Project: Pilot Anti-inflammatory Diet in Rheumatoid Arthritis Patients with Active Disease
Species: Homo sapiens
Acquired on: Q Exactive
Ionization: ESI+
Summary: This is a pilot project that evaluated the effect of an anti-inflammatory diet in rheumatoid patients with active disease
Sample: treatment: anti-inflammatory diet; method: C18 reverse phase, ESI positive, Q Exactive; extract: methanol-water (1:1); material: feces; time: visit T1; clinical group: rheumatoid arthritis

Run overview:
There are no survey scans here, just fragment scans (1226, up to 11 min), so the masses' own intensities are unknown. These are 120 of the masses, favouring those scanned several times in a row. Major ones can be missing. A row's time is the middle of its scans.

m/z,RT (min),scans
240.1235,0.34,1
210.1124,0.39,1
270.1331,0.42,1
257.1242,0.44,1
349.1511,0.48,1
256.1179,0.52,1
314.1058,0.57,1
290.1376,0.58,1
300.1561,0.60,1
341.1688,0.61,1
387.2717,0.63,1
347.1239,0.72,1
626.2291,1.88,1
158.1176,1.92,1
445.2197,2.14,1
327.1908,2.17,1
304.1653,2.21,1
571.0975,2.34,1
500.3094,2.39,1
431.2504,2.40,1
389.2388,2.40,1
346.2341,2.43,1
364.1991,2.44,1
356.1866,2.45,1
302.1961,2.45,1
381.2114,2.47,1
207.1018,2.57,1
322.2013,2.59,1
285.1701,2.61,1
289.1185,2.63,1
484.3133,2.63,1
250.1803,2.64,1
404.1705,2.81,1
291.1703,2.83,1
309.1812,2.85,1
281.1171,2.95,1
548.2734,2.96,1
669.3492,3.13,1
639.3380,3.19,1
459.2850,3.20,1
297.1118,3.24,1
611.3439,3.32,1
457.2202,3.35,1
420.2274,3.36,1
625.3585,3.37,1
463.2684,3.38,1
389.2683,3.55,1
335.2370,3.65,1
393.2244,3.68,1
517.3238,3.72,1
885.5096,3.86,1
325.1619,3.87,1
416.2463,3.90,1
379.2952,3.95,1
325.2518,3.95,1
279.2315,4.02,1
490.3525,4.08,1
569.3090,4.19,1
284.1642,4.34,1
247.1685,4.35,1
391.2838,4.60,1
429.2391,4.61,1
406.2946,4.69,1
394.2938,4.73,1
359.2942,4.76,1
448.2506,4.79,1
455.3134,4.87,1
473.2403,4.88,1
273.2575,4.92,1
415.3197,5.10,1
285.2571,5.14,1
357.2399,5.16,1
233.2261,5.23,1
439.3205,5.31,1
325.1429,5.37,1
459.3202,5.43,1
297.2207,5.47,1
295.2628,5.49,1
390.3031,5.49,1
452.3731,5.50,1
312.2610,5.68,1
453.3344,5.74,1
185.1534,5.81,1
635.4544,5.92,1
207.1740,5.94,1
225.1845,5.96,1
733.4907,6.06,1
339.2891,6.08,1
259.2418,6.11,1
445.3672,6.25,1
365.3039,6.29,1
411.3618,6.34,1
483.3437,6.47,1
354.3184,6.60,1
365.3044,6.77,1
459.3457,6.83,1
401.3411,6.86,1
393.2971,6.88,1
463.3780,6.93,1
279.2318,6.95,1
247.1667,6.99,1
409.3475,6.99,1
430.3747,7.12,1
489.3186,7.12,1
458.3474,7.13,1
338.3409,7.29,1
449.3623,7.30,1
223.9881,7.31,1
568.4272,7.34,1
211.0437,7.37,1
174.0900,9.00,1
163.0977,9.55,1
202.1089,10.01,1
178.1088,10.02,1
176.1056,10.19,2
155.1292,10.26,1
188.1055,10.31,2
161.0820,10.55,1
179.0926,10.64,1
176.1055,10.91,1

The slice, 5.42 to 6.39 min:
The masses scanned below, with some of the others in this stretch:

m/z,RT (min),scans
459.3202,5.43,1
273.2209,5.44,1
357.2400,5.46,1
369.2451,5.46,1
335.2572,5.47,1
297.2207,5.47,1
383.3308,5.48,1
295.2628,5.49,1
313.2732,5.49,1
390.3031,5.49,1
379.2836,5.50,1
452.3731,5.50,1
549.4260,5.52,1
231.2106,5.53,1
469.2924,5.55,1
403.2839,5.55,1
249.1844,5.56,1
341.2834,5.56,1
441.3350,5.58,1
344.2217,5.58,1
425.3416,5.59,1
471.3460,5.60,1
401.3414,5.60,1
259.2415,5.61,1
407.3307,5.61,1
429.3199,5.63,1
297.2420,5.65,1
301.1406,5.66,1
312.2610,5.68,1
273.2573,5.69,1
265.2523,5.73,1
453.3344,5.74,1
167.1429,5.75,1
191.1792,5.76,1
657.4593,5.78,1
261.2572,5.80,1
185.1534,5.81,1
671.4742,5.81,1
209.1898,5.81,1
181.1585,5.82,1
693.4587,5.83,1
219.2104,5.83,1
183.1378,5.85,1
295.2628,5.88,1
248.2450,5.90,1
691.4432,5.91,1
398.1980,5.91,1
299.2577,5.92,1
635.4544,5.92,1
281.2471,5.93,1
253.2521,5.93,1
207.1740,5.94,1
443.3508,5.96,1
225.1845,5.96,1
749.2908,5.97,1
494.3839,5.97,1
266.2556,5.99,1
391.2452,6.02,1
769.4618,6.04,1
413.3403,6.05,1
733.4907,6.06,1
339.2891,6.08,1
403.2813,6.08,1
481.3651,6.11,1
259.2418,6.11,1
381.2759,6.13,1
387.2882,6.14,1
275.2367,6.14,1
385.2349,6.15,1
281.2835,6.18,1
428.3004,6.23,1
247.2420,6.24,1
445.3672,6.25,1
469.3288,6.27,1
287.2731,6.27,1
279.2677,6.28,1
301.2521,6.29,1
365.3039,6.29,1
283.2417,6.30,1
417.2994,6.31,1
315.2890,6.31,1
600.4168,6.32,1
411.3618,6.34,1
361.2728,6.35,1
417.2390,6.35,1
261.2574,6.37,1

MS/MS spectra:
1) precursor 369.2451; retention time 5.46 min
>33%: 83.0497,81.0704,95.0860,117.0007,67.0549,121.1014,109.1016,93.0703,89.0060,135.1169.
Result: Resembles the [M+H]+ spectrum of MG 18:3 (m/z 353.2686); the precursor differs by +S -O. (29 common, 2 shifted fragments) Formula C21H36O3S, [M+H]+. The formula is firmer than the structure.
Peak assignments:
- 135.1169 C10H15+
- 121.1014 C9H13+
- 109.1016 C8H13+
- 95.0860 C7H11+
- 93.0703 C7H9+
- 81.0704 C6H9+
- 67.0549 C5H7+

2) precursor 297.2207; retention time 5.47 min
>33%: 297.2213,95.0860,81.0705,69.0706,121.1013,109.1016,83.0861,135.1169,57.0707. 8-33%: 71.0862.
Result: Ion formula C21H29O+; adduct and structure open. This ion alone may not settle the call.
Peak assignments:
- 297.2213 precursor
- 135.1169 C10H15+
- 121.1013 C9H13+
- 109.1016 C8H13+
- 95.0860 C7H11+
- 83.0861 C6H11+
- 81.0705 C6H9+
- 71.0862 C5H11+
- 69.0706 C5H9+
- 57.0707 C4H9+

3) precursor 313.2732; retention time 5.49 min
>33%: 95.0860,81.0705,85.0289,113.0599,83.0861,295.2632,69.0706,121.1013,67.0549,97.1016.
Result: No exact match. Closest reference: FA 18:2;O ([M+H]+ 297.2424), shifted by +16.0313 (+CH4). (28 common, 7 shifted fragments) Formula C19H36O3, [M+H]+. Treat the relationship as a lead only.
Peak assignments:
- 295.2632 C19H35O2+ (H2O lost)
- 121.1013 C9H13+
- 97.1016 C7H13+
- 95.0860 C7H11+
- 83.0861 C6H11+
- 81.0705 C6H9+
- 69.0706 C5H9+
- 67.0549 C5H7+

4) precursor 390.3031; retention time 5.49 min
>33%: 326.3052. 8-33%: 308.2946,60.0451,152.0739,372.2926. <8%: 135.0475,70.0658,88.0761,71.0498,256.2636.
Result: C21H44NO3S+; most likely C21H43NO3S as [M+H]+. No structure assigned.
Candidates for C21H43NO3S [M+H]+, with the chance of each:
- CCCCCCCCCCCCCCCC(=O)NC(CO)CCS(C)=O (in silico) (0.20)
- not listed (0.80)
Peak assignments:
- 372.2926 C21H42NO2S+ (H2O lost)
- 326.3052 C20H40NO2+ (CH4OS lost)
- 308.2946 C20H38NO+
- 152.0739 C5H14NO2S+
- 135.0475 C5H11O2S+
- 70.0658 C4H8N+
- 60.0451 C2H6NO+

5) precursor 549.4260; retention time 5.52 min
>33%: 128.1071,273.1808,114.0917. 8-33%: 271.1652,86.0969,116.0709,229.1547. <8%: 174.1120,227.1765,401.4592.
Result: Best ion formula, uncertain: C32H57N2O5+.
Peak assignments:
- 273.1808 C13H25N2O4+
- 271.1652 C13H23N2O4+
- 229.1547 C11H21N2O3+
- 227.1765 C12H23N2O2+
- 174.1120 C8H16NO3+
- 128.1071 C7H14NO+
- 116.0709 C5H10NO2+
- 114.0917 C6H12NO+
- 86.0969 C5H12N+

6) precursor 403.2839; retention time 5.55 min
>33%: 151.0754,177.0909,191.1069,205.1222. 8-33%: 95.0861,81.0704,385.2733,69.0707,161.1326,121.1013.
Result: Ion formula C25H39O4+; adduct and structure open.
Peak assignments:
- 385.2733 C25H37O3+ (H2O lost)
- 205.1222 C13H17O2+
- 191.1069 C12H15O2+
- 177.0909 C11H13O2+
- 161.1326 C12H17+
- 151.0754 C9H11O2+
- 121.1013 C9H13+
- 95.0861 C7H11+
- 81.0704 C6H9+
- 69.0707 C5H9+

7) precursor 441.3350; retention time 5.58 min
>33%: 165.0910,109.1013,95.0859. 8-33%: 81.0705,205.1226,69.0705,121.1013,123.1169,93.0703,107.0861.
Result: Ion formula C29H45O3+; adduct and structure open. Likely class: Prenol lipids.
Peak assignments:
- 205.1226 C13H17O2+
- 165.0910 C10H13O2+
- 123.1169 C9H15+
- 121.1013 C9H13+
- 109.1013 C8H13+
- 107.0861 C8H11+
- 95.0859 C7H11+
- 93.0703 C7H9+
- 81.0705 C6H9+
- 69.0705 C5H9+

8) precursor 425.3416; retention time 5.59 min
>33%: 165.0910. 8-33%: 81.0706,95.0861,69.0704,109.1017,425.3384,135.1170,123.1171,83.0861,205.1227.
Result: Ion formula C29H45O2+; adduct and structure open. Likely class: Prenol lipids.
Peak assignments:
- 425.3384 precursor
- 205.1227 C13H17O2+
- 165.0910 C10H13O2+
- 135.1170 C10H15+
- 123.1171 C9H15+
- 109.1017 C8H13+
- 95.0861 C7H11+
- 83.0861 C6H11+
- 81.0706 C6H9+
- 69.0704 C5H9+

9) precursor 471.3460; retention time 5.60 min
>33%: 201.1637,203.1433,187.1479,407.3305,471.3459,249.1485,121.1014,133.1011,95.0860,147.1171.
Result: Ion formula C30H47O4+; adduct and structure open.
Peak assignments:
- 471.3459 precursor
- 407.3305 C29H43O+ (CH2O2 + H2O lost)
- 249.1485 C15H21O3+
- 203.1433 C14H19O+
- 201.1637 C15H21+
- 187.1479 C14H19+
- 147.1171 C11H15+
- 133.1011 C10H13+
- 121.1014 C9H13+
- 95.0860 C7H11+

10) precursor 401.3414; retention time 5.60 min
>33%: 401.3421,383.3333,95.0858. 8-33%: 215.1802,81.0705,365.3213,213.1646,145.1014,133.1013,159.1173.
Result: Precursor loses 2 H2O to 365.3213. Fragments with one fitting formula: 159.1173 C12H15+, 145.1014 C11H13+, 133.1013 C10H13+, 95.0858 C7H11+, 81.0705 C6H9+.

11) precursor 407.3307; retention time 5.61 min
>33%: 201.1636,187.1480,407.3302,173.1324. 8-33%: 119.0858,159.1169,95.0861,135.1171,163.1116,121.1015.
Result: Ion formula C29H43O+; adduct and structure open.
Peak assignments:
- 407.3302 precursor
- 201.1636 C15H21+
- 187.1480 C14H19+
- 173.1324 C13H17+
- 163.1116 C11H15O+
- 159.1169 C12H15+
- 135.1171 C10H15+
- 121.1015 C9H13+
- 119.0858 C9H11+
- 95.0861 C7H11+

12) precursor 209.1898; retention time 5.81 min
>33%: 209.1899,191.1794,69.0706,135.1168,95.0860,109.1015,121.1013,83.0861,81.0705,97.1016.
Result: Ion formula C14H25O+; adduct and structure open.
Peak assignments:
- 209.1899 precursor
- 191.1794 C14H23+ (H2O lost)
- 135.1168 C10H15+ (C4H10O lost)
- 121.1013 C9H13+ (C5H12O lost)
- 109.1015 C8H13+
- 97.1016 C7H13+
- 95.0860 C7H11+
- 83.0861 C6H11+
- 81.0705 C6H9+
- 69.0706 C5H9+

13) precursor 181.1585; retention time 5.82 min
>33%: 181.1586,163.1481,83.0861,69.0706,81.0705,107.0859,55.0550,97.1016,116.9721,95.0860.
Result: Ion formula C12H21O+; adduct and structure open.
Peak assignments:
- 181.1586 precursor
- 163.1481 C12H19+ (H2O lost)
- 107.0859 C8H11+ (C4H10O lost)
- 97.1016 C7H13+ (C5H8O lost)
- 95.0860 C7H11+ (C5H10O lost)
- 83.0861 C6H11+ (C6H10O lost)
- 81.0705 C6H9+
- 69.0706 C5H9+
- 55.0550 C4H7+

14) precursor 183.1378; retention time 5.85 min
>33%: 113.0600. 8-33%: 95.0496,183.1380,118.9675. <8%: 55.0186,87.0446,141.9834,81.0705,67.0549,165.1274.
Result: Ion formula C11H19O2+; adduct and structure open.
Peak assignments:
- 183.1380 precursor
- 113.0600 C6H9O2+ (C5H10 lost)
- 95.0496 C6H7O+ (C5H12O lost)
- 55.0186 C3H3O+

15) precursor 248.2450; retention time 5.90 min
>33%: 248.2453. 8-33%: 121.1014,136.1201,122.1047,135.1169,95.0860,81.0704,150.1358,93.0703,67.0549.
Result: Best ion formula, uncertain: C18H31+. What was isolated is the M+1 isotope of that ion.

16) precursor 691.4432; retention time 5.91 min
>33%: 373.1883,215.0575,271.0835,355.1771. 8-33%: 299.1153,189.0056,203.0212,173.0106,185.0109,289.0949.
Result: Candidate ion formulas, none certain: C38H64N2O7P+ 0.11.

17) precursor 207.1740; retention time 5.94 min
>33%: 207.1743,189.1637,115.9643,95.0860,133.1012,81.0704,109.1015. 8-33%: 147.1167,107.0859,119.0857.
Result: Ion formula C14H23O+; adduct and structure open.
Peak assignments:
- 207.1743 precursor
- 189.1637 C14H21+ (H2O lost)
- 147.1167 C11H15+ (C3H8O lost)
- 133.1012 C10H13+ (C4H10O lost)
- 119.0857 C9H11+ (C5H12O lost)
- 109.1015 C8H13+ (C6H10O lost)
- 107.0859 C8H11+
- 95.0860 C7H11+
- 81.0704 C6H9+

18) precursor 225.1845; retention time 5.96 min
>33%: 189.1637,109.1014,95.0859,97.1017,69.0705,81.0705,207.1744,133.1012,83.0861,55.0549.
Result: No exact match. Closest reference: 12-Hydroxy lauric acid, O=C(O)CCCCCCCCCCCO ([M+H-H2O]+ 199.1693), shifted by +26.0157 (+C2H2). 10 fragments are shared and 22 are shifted. Ion formula C14H25O2+. Reads as C2H2 more (two carbons and a double bond). The link is tentative.
Peak assignments:
- 207.1744 C14H23O+ (H2O lost)
- 189.1637 C14H21+ (2 H2O lost)
- 109.1014 C8H13+
- 97.1017 C7H13+
- 95.0859 C7H11+
- 83.0861 C6H11+
- 81.0705 C6H9+
- 69.0705 C5H9+
- 55.0549 C4H7+

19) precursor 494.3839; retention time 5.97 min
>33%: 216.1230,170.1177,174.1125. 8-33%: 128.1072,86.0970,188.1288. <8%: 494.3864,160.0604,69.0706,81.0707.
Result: Best ion formula, uncertain: C29H52NO5+.
Peak assignments:
- 494.3864 precursor
- 216.1230 C10H18NO4+
- 188.1288 C9H18NO3+
- 174.1125 C8H16NO3+
- 170.1177 C9H16NO2+
- 160.0604 C6H10NO4+
- 128.1072 C7H14NO+
- 86.0970 C5H12N+
- 81.0707 C6H9+
- 69.0706 C5H9+

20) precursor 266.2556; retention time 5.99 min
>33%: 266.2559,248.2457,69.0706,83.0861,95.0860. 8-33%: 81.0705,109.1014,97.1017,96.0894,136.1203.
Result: Ion formula C18H33O+; adduct and structure open. Likely class: Fatty Acyls. What was isolated is the M+1 isotope of that ion.

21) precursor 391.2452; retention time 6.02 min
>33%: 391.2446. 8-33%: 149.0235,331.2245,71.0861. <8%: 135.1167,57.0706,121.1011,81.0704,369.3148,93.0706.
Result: C21H36NaO5+; most likely C21H36O5 as [M+Na]+. No structure assigned.
Candidates for C21H36O5 [M+Na]+, with the chance of each:
- [(2R,4R)-2-acetyloxy-1-hydroxyheptadec-16-yn-4-yl] acetate, C#CCCCCCCCCCCCC(CC(CO)OC(C)=O)OC(C)=O (0.07)
- 1,2r-diacetoxy-4r-hydroxy-n-heptadeca-16-yne, C#CCCCCCCCCCCCC(O)CC(COC(C)=O)OC(C)=O (0.05)
- not listed (0.88)
Peak assignments:
- 391.2446 precursor
- 331.2245 C19H32NaO3+ (C2H4O2 lost)
- 149.0235 C8H5O3+
- 135.1167 C10H15+
- 121.1011 C9H13+
- 93.0706 C7H9+
- 81.0704 C6H9+
- 71.0861 C5H11+
- 57.0706 C4H9+

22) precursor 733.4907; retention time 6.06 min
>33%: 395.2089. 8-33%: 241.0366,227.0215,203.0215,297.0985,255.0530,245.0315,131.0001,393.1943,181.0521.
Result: Candidate ion formulas, none certain: C41H70N2O7P+ 0.18.

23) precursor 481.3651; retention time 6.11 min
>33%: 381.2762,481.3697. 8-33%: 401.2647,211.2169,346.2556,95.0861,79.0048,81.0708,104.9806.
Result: Best ion formula, uncertain: C30H50NaO3+. This ion alone may not settle the call.
Peak assignments:
- 481.3697 precursor
- 381.2762 C24H38NaO2+
- 95.0861 C7H11+
- 81.0708 C6H9+

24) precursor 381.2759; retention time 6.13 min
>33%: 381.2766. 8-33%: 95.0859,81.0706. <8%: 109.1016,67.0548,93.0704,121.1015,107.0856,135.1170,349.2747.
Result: Fragments with one fitting formula: 135.1170 C10H15+, 121.1015 C9H13+, 109.1016 C8H13+, 107.0856 C8H11+, 95.0859 C7H11+, 93.0704 C7H9+, 81.0706 C6H9+, 67.0548 C5H7+. Candidate ion formulas, none certain: C19H42O5P+ 0.17; C21H37N2O4+ 0.13.

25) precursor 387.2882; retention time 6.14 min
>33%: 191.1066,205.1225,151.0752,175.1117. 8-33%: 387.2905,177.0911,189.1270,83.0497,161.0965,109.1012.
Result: Best ion formula, uncertain: C25H39O3+.
Candidates, with the chance of each:
- 11'-Carboxy-gamma-chromanol, Cc1c(O)cc2c(c1C)OC(C)(CCCC(C)CCCC(C)CCC(=O)O)CC2 as [M+H-H2O]+ (0.25)
- CC(=O)C(C)CCCC(C)=CCCC1(C)CCc2c(C)c(O)c(C)c(C)c2O1 as [M+H]+ (0.06)
- not listed (0.69)
Peak assignments:
- 387.2905 precursor
- 205.1225 C13H17O2+
- 191.1066 C12H15O2+
- 189.1270 C13H17O+
- 177.0911 C11H13O2+
- 175.1117 C12H15O+
- 161.0965 C11H13O+
- 151.0752 C9H11O2+
- 109.1012 C8H13+
- 83.0497 C5H7O+

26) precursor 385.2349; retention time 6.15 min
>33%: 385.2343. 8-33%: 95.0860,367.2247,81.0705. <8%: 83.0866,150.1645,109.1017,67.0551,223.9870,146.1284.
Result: Best ion formula, uncertain: C22H34NaO4+.
Peak assignments:
- 385.2343 precursor
- 367.2247 C22H32NaO3+ (H2O lost)
- 109.1017 C8H13+
- 95.0860 C7H11+
- 83.0866 C6H11+
- 81.0705 C6H9+
- 67.0551 C5H7+

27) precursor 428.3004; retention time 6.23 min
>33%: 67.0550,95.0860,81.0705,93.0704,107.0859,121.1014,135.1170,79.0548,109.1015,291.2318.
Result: C23H42NO6+; most likely C23H38O6 as [M+NH4]+. No structure assigned. Likely class: Fatty Acyls.
Peak assignments:
- 291.2318 C19H31O2+
- 135.1170 C10H15+
- 121.1014 C9H13+
- 109.1015 C8H13+
- 107.0859 C8H11+
- 95.0860 C7H11+
- 93.0704 C7H9+
- 81.0705 C6H9+
- 79.0548 C6H7+
- 67.0550 C5H7+

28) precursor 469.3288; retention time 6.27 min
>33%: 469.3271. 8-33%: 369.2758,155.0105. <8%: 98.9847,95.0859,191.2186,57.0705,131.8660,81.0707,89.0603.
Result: Best ion formula, uncertain: C28H46NaO4+.
Peak assignments:
- 469.3271 precursor
- 369.2758 C23H38NaO2+
- 95.0859 C7H11+
- 81.0707 C6H9+
- 57.0705 C4H9+

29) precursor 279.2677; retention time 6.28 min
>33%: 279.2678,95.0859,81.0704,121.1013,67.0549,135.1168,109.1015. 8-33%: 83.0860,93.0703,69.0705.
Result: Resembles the [M+H-H2O]+ spectrum of FA 16:1 (m/z 237.2213); the precursor differs by +C3H6. (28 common, 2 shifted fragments) That gives C19H35O+. Suggests C3H6 more (longer chain).
Peak assignments:
- 279.2678 precursor
- 135.1168 C10H15+
- 121.1013 C9H13+
- 109.1015 C8H13+
- 95.0859 C7H11+
- 93.0703 C7H9+
- 83.0860 C6H11+
- 81.0704 C6H9+
- 69.0705 C5H9+
- 67.0549 C5H7+

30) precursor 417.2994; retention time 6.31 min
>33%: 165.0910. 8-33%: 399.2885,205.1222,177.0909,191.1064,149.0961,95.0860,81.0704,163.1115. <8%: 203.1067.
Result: Ion formula C26H41O4+; adduct and structure open. Likely class: Prenol lipids.
Peak assignments:
- 399.2885 C26H39O3+ (H2O lost)
- 205.1222 C13H17O2+
- 203.1067 C13H15O2+
- 191.1064 C12H15O2+
- 177.0909 C11H13O2+
- 165.0910 C10H13O2+
- 163.1115 C11H15O+
- 149.0961 C10H13O+
- 95.0860 C7H11+
- 81.0704 C6H9+

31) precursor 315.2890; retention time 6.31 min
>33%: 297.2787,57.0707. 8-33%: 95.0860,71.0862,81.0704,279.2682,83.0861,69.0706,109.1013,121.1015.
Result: C19H39O3+; most likely C19H38O3 as [M+H]+. No structure assigned. Likely class: Fatty Acyls.
Candidates for C19H38O3 [M+H]+, with the chance of each:
- 1,2-dihydroxynonadecan-4-one, CCCCCCCCCCCCCCCC(=O)CC(O)CO (0.45)
- not listed (0.55)
Peak assignments:
- 297.2787 C19H37O2+ (H2O lost)
- 279.2682 C19H35O+ (2 H2O lost)
- 121.1015 C9H13+
- 109.1013 C8H13+
- 95.0860 C7H11+
- 83.0861 C6H11+
- 81.0704 C6H9+
- 71.0862 C5H11+
- 69.0706 C5H9+
- 57.0707 C4H9+

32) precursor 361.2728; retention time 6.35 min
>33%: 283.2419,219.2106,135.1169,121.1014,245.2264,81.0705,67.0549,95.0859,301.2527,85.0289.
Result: Ion formula C23H37O3+; adduct and structure open.
Peak assignments:
- 301.2527 C21H33O+ (C2H4O2 lost)
- 283.2419 C21H31+ (C2H6O3 lost)
- 245.2264 C18H29+
- 219.2106 C16H27+
- 135.1169 C10H15+
- 121.1014 C9H13+
- 95.0859 C7H11+
- 85.0289 C4H5O2+
- 81.0705 C6H9+
- 67.0549 C5H7+

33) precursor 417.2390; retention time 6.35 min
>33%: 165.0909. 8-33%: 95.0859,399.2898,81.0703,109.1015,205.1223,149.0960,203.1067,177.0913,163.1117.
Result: Fragments with one fitting formula: 163.1117 C11H15O+, 149.0960 C10H13O+, 109.1015 C8H13+, 95.0859 C7H11+, 81.0703 C6H9+. Candidate ion formulas, none certain: C21H38O6P+ 0.38.

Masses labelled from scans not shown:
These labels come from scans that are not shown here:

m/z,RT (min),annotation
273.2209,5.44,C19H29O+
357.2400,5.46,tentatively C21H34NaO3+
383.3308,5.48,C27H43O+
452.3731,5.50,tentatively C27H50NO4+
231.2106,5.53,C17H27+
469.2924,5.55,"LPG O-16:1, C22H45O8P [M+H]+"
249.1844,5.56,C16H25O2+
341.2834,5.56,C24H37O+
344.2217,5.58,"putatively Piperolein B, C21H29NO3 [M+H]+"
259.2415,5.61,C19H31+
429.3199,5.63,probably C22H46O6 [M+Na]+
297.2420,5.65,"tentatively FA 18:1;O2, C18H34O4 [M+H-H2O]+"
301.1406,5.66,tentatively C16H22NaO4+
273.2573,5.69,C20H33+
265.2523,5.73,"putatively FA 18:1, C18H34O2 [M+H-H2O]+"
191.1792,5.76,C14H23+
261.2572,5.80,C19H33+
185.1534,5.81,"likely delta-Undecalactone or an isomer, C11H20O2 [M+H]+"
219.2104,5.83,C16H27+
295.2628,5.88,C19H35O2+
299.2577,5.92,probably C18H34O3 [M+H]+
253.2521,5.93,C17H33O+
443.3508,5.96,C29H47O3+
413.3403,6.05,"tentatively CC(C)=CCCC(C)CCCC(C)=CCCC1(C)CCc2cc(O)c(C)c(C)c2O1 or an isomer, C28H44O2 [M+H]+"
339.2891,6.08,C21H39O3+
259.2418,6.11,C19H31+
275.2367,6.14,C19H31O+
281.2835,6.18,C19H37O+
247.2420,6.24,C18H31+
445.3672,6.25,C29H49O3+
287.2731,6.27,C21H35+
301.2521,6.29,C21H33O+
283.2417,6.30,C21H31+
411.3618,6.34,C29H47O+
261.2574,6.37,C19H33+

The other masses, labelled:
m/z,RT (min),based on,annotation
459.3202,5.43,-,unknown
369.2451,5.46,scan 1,probably C21H36O3S [M+H]+
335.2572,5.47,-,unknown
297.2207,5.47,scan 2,probably C21H29O+
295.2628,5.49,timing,probably [M+H-H2O]+ of the molecule that gives 313.2732 (C19H36O3)
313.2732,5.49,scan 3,probably C19H36O3 [M+H]+
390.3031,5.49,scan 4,probably C21H43NO3S [M+H]+
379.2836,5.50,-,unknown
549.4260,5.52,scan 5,tentatively C32H57N2O5+
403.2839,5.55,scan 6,C25H39O4+
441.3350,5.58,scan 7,C29H45O3+
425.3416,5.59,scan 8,C29H45O2+
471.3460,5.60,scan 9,C30H47O4+
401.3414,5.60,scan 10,unknown
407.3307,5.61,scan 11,C29H43O+
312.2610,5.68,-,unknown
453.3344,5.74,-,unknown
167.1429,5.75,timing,probably [M+H-H2O]+ of the molecule that gives 185.1534 (likely delta-Undecalactone or an isomer)
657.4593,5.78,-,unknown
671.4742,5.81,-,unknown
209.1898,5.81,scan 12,C14H25O+
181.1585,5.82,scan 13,C12H21O+
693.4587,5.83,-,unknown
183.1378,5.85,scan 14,C11H19O2+
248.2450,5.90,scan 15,perhaps an isotope peak of C18H31+
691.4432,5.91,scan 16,unknown
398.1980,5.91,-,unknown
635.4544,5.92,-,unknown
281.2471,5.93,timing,probably [M+H-H2O]+ of the molecule that gives 299.2577 (C18H34O3)
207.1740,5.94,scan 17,C14H23O+
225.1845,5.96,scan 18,C14H25O2+
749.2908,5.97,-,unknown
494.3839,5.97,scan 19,tentatively C29H52NO5+
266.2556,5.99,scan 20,perhaps an isotope peak of C18H33O+
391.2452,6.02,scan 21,probably C21H36O5 [M+Na]+
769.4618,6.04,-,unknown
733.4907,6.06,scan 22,unknown
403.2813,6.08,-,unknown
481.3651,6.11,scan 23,tentatively C30H50NaO3+
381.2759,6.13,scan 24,unknown
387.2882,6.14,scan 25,tentatively C25H39O3+
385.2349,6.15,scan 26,tentatively C22H34NaO4+
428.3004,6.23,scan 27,probably C23H38O6 [M+NH4]+
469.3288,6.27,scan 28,tentatively C28H46NaO4+
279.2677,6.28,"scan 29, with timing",probably [M+H-2H2O]+ of the molecule that gives 315.2890 (C19H38O3)
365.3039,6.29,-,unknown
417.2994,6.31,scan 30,C26H41O4+
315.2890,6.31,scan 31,probably C19H38O3 [M+H]+
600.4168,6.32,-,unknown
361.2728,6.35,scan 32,C23H37O3+
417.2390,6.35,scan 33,unknown

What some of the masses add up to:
- At 5.49 min, 2 masses probably come from one molecule, C19H36O3: 313.2732 [M+H]+ and 295.2628 [M+H-H2O]+.
- At 5.81 min, 2 masses probably come from one molecule, likely delta-Undecalactone or an isomer (C11H20O2): 185.1534 [M+H]+ and 167.1429 [M+H-H2O]+.
- At 5.92 min, 2 masses probably come from one molecule, C18H34O3: 299.2577 [M+H]+ and 281.2471 [M+H-H2O]+.
- At 6.31 min, 2 masses probably come from one molecule, C19H38O3: 315.2890 [M+H]+ and 279.2677 [M+H-2H2O]+.